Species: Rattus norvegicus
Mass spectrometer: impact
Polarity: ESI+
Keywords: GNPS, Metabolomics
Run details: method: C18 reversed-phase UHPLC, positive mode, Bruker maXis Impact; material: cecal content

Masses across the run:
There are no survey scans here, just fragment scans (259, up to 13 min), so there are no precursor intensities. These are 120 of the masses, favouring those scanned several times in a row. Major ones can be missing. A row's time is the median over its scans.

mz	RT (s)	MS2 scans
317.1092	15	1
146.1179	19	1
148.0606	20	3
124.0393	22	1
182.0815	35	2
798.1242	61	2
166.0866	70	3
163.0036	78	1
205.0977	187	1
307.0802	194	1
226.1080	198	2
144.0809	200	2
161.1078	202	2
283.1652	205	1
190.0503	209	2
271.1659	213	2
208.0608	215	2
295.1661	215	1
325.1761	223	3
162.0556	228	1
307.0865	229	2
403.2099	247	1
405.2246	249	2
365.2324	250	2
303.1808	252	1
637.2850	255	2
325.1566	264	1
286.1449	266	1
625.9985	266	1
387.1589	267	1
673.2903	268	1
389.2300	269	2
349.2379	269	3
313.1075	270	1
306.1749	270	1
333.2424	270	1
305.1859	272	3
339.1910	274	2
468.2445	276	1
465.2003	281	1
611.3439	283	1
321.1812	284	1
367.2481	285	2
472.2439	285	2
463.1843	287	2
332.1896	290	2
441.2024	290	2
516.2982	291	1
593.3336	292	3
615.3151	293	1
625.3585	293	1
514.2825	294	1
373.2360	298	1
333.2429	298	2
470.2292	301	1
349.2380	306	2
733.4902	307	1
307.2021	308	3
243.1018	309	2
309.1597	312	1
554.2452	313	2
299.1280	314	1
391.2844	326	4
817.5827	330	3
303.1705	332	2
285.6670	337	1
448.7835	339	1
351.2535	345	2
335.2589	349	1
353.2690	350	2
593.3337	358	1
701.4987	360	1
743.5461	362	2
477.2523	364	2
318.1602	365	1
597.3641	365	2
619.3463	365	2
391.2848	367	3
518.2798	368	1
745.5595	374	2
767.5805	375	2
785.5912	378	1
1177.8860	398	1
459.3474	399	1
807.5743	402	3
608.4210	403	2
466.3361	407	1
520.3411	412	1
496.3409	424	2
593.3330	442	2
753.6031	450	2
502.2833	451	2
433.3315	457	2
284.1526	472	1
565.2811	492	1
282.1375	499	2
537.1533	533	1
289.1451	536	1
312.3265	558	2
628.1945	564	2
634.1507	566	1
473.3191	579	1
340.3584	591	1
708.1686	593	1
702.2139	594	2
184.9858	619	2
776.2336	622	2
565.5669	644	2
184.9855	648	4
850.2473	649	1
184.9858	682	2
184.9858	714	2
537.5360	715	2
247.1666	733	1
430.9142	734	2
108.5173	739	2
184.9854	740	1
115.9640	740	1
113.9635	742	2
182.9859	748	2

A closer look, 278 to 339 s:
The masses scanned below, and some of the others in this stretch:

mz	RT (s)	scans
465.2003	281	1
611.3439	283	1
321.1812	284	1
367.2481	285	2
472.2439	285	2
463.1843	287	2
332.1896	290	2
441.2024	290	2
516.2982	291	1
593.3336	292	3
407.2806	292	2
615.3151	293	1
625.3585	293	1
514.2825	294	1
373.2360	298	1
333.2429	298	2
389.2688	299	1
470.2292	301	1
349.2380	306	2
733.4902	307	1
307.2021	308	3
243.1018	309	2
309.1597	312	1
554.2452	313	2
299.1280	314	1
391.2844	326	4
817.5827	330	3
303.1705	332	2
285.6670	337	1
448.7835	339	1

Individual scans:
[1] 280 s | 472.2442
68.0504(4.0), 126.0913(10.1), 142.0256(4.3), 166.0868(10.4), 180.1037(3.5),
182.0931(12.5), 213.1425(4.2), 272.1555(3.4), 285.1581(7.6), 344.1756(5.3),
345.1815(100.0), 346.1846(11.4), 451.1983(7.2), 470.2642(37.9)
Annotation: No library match. No formula scored well. By mass alone: 166.0868 C9H12NO2+, 126.0913 C7H12NO+.

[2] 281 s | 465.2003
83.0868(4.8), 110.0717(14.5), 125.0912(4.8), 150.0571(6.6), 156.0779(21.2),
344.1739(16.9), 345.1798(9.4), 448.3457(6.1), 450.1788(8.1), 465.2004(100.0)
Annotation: Likely formula C24H30N2O6 ([M+Na]+, ion C24H30N2NaO6+). Another ion of the same compound would help confirm this.
Annotated peaks: 465.2004 C24H30N2NaO6+ (precursor); 156.0779 C9H11NNa+

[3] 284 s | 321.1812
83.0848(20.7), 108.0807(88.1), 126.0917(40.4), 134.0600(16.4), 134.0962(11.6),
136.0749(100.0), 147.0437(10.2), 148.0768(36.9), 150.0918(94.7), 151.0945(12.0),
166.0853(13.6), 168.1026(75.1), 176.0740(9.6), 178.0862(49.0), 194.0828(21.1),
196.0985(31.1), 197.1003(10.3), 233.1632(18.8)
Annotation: Likely formula C17H24N2O4 ([M+H]+, ion C17H25N2O4+). This scan alone may not settle the call.
Annotated peaks: 178.0862 C10H12NO2+ (C7H13NO2 lost); 168.1026 C9H14NO2+ (C8H11NO2 lost); 166.0853 C9H12NO2+ (C8H13NO2 lost); 150.0918 C9H12NO+ (C8H13NO3 lost); 147.0437 C9H7O2+ (C8H18N2O2 lost); 136.0749 C8H10NO+ (C9H15NO3 lost); 134.0962 C9H12N+ (C8H13NO4 lost); 134.0600 C8H8NO+ (C9H17NO3 lost); 126.0917 C7H12NO+ (C10H13NO3 lost); 108.0807 C7H10N+; 83.0848 C6H11+

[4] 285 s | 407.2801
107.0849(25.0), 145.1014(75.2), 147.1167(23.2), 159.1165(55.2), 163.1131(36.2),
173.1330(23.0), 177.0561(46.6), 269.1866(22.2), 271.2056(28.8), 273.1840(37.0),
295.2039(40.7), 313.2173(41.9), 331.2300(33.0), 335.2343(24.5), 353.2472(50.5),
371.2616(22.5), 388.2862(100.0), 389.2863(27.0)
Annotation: Ion formula C24H39O5+; adduct and structure open.

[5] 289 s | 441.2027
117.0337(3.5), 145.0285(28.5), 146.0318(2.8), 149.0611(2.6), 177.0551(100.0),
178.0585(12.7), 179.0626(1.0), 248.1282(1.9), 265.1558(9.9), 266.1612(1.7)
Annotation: [M+H]+, C24H28N2O6, COc1cc(C=CC(=O)NCCCCNC(=O)C=Cc2ccc(O)c(OC)c2)ccc1O, Diferuloyl putrescine [level 2].
Annotated peaks: 248.1282 C14H18NO3+ (*CCCCNC(=O)C=Cc1ccc(O)c(OC)c1); 177.0551 C10H9O3+ feruloyl acylium; 145.0285 C9H5O2+; 117.0337 C8H5O+

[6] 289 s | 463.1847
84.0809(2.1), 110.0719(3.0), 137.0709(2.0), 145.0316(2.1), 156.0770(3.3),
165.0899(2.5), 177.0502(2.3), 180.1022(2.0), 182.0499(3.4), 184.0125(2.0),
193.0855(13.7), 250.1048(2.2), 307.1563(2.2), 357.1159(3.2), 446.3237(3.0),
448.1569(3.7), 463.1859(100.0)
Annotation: Comes out with scan 5, and the two masses fit one molecule, C24H28N2O6, as [M+H]+ there and [M+Na]+ here. [M+Na]+ of C24H28N2O6, probably Diferuloyl putrescine, COc1cc(C=CC(=O)NCCCCNC(=O)C=Cc2ccc(O)c(OC)c2)ccc1O. Another ion of the same compound would help confirm this.
Annotated peaks: 463.1859 C24H28N2NaO6+ (precursor); 307.1563 C20H21NO2+•; 250.1048 C11H17NNaO4+; 193.0855 C11H13O3+; 184.0125 C9H5NaO3+•; 180.1022 C10H14NO2+; 177.0502 C5H9N2O5+; 137.0709 C7H9N2O+; 84.0809 C5H10N+

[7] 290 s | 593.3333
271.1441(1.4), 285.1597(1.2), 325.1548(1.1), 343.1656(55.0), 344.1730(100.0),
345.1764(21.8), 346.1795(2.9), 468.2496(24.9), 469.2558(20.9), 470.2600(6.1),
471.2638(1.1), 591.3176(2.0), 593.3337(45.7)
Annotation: Likely formula C33H44N4O6 ([M+H]+, ion C33H45N4O6+). Class: Tetrapyrroles and derivatives.
Annotated peaks: 593.3337 C33H45N4O6+ (precursor); 469.2558 C26H35N3O5+•; 468.2496 C26H34N3O5+ (C7H11NO lost); 344.1730 C19H24N2O4+•; 343.1656 C19H23N2O4+
Candidates for C33H44N4O6 [M+H]+, with the chance of each: CCC1=C(C)C(Cc2[nH]c(C=C3N=C(CC4NC(=O)C(C)C4CC)C(C)=C3CCC(=O)O)c(CCC(=O)O)c2C)NC1=O (in silico) 16%; none of these 84%

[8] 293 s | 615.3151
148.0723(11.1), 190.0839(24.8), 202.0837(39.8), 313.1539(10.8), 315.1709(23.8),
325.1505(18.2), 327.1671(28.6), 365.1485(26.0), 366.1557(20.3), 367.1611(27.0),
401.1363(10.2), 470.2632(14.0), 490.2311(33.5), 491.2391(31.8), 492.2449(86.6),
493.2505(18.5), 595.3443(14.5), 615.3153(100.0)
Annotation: Appears at about the same time as scan 7, and the two masses fit one molecule, C33H44N4O6, as [M+H]+ there and [M+Na]+ here. [M+Na]+ of C33H44N4O6; best candidate, uncertain: Urobilinogen, CCC1=C(C)C(Cc2[nH]c(Cc3[nH]c(CC4NC(=O)C(C)=C4CC)c(C)c3CCC(=O)O)c(CCC(=O)O)c2C)NC1=O. Class: Tetrapyrroles and derivatives.
Annotated peaks: 615.3153 C33H44N4NaO6+ (precursor); 492.2449 C26H35N3NaO5+ (C7H9NO lost); 491.2391 C28H36NaO6+ (C5H8N4 lost); 490.2311 C26H33N3NaO5+ (C7H11NO lost); 401.1363 C23H22NaO5+; 366.1557 C19H23N2NaO4+•; 325.1505 C14H21N4O5+; 313.1539 C18H21N2O3+; 202.0837 C10H13NNaO2+; 190.0839 C9H13NNaO2+
Candidates for C33H44N4O6 [M+Na]+, with the chance of each: Urobilinogen, CCC1=C(C)C(Cc2[nH]c(Cc3[nH]c(CC4NC(=O)C(C)=C4CC)c(C)c3CCC(=O)O)c(CCC(=O)O)c2C)NC1=O 57%; CCC1=C(C)C(Cc2[nH]c(Cc3[nH]c(CC4NC(=O)C(CC)=C4C)c(C)c3CCC(=O)O)c(CCC(=O)O)c2C)NC1=O 5%; none of these 38%

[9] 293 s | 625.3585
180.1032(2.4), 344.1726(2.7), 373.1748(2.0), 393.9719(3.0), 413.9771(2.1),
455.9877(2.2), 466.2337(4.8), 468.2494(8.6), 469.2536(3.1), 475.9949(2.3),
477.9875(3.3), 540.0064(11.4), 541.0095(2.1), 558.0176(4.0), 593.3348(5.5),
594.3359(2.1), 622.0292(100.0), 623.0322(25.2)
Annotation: Ion formula C34H49N4O7+; adduct and structure open. This scan alone may not settle the call. Some main peaks are unassigned, so the spectrum may be mixed.

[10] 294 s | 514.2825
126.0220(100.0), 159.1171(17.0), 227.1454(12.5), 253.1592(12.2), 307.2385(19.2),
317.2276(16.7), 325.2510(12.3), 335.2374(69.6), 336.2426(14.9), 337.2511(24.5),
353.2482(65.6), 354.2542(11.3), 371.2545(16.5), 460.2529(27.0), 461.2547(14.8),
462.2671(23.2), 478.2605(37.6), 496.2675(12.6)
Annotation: [M+H]+ of C26H43NO7S; best candidate, uncertain: 7-oxo-taurodeoxycholate, CC(CCC(=O)NCCS(=O)(=O)O)C1CCC2C3C(=O)CC4CC(O)CCC4(C)C3CC(O)C12C. Class: Steroids and steroid derivatives.
Annotated peaks: 478.2605 C26H40NO5S+ (2 H2O lost); 461.2547 C23H41O7S+ (C3H3N lost); 460.2529 C26H38NO4S+ (3 H2O lost); 353.2482 C24H33O2+; 337.2511 C24H33O+; 335.2374 C24H31O+; 317.2276 C24H29+; 253.1592 C18H21O+; 227.1454 C13H23OS+; 159.1171 C12H15+; 126.0220 C2H8NO3S+
Candidates for C26H43NO7S [M+H]+, with the chance of each: 7-oxo-taurodeoxycholate, CC(CCC(=O)NCCS(=O)(=O)O)C1CCC2C3C(=O)CC4CC(O)CCC4(C)C3CC(O)C12C 67%; none of these 33%

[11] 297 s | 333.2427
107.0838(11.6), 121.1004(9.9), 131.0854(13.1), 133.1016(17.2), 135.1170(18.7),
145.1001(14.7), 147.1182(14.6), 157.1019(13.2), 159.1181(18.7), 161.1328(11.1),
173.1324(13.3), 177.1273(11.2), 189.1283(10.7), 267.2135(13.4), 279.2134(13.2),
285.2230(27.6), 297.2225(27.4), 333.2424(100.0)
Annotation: Ion formula C21H33O3+; adduct and structure open. This scan alone may not settle the call.
Annotated peaks: 333.2424 C21H33O3+ (precursor); 177.1273 C12H17O+ (C9H16O2 lost); 173.1324 C13H17+ (C8H16O3 lost); 161.1328 C12H17+ (C9H16O3 lost); 157.1019 C12H13+ (C9H20O3 lost); 145.1001 C11H13+ (C10H20O3 lost); 135.1170 C10H15+ (C11H18O3 lost); 133.1016 C10H13+; 131.0854 C10H11+; 121.1004 C9H13+
Candidates for C21H32O3 [M+H]+, with the chance of each: Alfaxalone, CC(=O)C1CCC2C3CCC4CC(O)CCC4(C)C3C(=O)CC12C 8%; 17alpha-hydroxypregnenolone, CC(=O)C1(O)CCC2C3CC=C4CC(O)CCC4(C)C3CCC21C 5%; CC(=O)C1=CCC2C3CCC4CC(O)CCC4(C)C3C(O)CC12C 4%; CC(=O)C1CCC2C3CCC4CCCC(O)C4(C)C3C(=O)CC12C 3%; none of these 80%

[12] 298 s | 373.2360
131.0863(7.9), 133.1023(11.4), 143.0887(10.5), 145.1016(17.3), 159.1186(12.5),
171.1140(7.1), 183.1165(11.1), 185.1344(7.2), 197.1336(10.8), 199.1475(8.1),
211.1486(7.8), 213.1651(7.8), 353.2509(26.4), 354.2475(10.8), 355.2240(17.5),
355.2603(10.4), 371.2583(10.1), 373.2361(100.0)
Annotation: Best ion formula, uncertain: C21H34NaO4+.

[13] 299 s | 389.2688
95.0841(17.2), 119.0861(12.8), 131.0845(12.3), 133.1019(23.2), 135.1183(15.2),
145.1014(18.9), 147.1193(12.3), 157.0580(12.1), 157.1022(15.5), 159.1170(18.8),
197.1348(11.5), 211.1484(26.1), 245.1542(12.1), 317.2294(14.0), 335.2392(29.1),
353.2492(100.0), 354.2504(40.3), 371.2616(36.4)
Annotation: Ion formula C24H37O4+; adduct and structure open. This scan alone may not settle the call.

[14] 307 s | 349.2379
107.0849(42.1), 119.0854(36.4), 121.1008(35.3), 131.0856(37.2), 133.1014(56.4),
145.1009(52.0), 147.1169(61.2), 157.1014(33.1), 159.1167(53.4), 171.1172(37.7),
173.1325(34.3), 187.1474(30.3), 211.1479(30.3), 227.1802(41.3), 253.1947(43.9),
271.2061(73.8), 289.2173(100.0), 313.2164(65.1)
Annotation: Ion formula C21H33O4+; adduct and structure open. Class: Steroids and steroid derivatives.
Annotated peaks: 313.2164 C21H29O2+ (2 H2O lost); 271.2061 C19H27O+ (C2H6O3 lost); 253.1947 C19H25+; 227.1802 C17H23+ (C4H10O4 lost); 187.1474 C14H19+ (C7H14O4 lost); 173.1325 C13H17+ (C8H16O4 lost); 171.1172 C13H15+ (C8H18O4 lost); 159.1167 C12H15+ (C9H18O4 lost); 157.1014 C12H13+ (C9H20O4 lost); 147.1169 C11H15+; 145.1009 C11H13+; 133.1014 C10H13+; 131.0856 C10H11+; 121.1008 C9H13+; 119.0854 C9H11+; 107.0849 C8H11+

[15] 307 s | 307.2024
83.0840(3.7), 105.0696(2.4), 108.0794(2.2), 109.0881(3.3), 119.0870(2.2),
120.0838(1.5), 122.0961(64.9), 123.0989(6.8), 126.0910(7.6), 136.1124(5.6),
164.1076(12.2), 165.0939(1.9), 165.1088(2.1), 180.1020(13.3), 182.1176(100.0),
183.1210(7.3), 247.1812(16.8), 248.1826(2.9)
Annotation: Best ion formula, uncertain: C17H27N2O3+.
Annotated peaks: 247.1812 C15H23N2O+ (C2H4O2 lost); 182.1176 C10H16NO2+ (C7H11NO lost); 180.1020 C10H14NO2+ (C7H13NO lost); 164.1076 C10H14NO+ (C7H13NO2 lost); 136.1124 C9H14N+ (C8H13NO3 lost); 126.0910 C7H12NO+ (C10H15NO2 lost); 122.0961 C8H12N+ (C9H15NO3 lost)

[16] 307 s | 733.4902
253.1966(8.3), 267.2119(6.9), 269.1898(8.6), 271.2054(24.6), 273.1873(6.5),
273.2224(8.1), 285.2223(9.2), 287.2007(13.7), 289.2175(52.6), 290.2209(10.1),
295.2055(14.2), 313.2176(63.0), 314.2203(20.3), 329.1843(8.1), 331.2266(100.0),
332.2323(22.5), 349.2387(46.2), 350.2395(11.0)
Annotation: Ion formula C42H69O10+; adduct and structure open.

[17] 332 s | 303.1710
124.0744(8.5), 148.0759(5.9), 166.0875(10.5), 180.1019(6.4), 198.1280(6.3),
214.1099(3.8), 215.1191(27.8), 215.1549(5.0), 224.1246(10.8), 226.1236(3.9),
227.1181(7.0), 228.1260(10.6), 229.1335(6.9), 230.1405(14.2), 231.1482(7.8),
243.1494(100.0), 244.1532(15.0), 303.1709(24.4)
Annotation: Tentatively CCC1=C(C)C(=O)NC1=Cc1[nH]c(C)c(CCC(=O)O)c1C or a related isomer (C17H22N2O3, [M+H]+). Class: Tetrapyrroles and derivatives.
Annotated peaks: 303.1709 C17H23N2O3+ (precursor); 243.1494 C15H19N2O+ (C2H4O2 lost); 231.1482 C14H19N2O+ (C3H4O2 lost); 230.1405 C14H18N2O+•; 229.1335 C14H17N2O+ (C3H6O2 lost); 228.1260 C14H16N2O+•; 227.1181 C14H15N2O+ (C3H8O2 lost); 215.1549 C14H19N2+ (C3H4O3 lost); 198.1280 C14H16N+ (C3H7NO3 lost); 180.1019 C10H14NO2+ (C7H9NO lost); 148.0759 C9H10NO+ (C8H13NO2 lost)
Candidates for C17H22N2O3 [M+H]+, with the chance of each: CCC1=C(C)C(=O)NC1=Cc1[nH]c(C)c(CCC(=O)O)c1C 20%; CCC1=C(CC)C(=Cc2[nH]cc(CCC(=O)O)c2C)NC1=O 4%; CCC1=C(C)C(=O)NC1=Cc1cc(C)c(CCCC(=O)O)[nH]1 3%; none of these 73%

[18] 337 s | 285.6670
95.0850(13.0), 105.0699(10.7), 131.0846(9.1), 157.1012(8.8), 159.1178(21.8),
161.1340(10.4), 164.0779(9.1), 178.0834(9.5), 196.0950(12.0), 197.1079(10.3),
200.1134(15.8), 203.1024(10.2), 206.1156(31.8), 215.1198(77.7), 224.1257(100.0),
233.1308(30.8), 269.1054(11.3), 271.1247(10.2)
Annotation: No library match. No formula scored well.

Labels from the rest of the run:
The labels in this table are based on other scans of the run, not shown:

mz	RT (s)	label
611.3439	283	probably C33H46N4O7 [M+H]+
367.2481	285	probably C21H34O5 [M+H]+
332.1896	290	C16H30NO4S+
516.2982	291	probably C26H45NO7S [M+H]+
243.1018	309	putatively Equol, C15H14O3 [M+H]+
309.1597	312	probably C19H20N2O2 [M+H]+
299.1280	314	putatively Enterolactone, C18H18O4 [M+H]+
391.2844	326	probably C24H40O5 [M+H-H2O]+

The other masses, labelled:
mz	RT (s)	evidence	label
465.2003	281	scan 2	probably C24H30N2O6 [M+Na]+
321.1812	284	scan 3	probably C17H24N2O4 [M+H]+
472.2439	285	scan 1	unassigned
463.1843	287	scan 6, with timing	probably [M+Na]+ of the molecule that gives 441.2024 (putatively Diferuloyl putrescine)
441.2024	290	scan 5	putatively Diferuloyl putrescine, C24H28N2O6 [M+H]+
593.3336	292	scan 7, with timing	probably [M+H]+ of the molecule that gives 615.3151 (tentatively Urobilinogen)
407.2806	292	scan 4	probably C24H39O5+
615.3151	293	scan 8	tentatively Urobilinogen, C33H44N4O6 [M+Na]+
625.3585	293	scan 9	probably C34H49N4O7+ (the spectrum may be mixed)
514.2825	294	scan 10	tentatively 7-oxo-taurodeoxycholate, C26H43NO7S [M+H]+
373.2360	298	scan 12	tentatively C21H34NaO4+
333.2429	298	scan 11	probably C21H33O3+
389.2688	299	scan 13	probably C24H37O4+
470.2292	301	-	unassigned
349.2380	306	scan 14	C21H33O4+
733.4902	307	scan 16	probably C42H69O10+
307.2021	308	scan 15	tentatively C17H27N2O3+
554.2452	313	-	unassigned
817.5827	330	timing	probably [2M+H]+ of the molecule that gives 391.2844 (C24H40O5)
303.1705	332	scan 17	tentatively CCC1=C(C)C(=O)NC1=Cc1[nH]c(C)c(CCC(=O)O)c1C or an isomer, C17H22N2O3 [M+H]+
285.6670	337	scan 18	unassigned
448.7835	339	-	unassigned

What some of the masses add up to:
- At 290 s, 2 masses probably come from one molecule, putatively Diferuloyl putrescine (C24H28N2O6): 441.2024 [M+H]+ and 463.1843 [M+Na]+.
- At 293 s, 2 masses probably come from one molecule, tentatively Urobilinogen (C33H44N4O6): 615.3151 [M+Na]+ and 593.3336 [M+H]+.
- At 326 s, 2 masses probably come from one molecule, C24H40O5: 391.2844 [M+H-H2O]+ and 817.5827 [2M+H]+.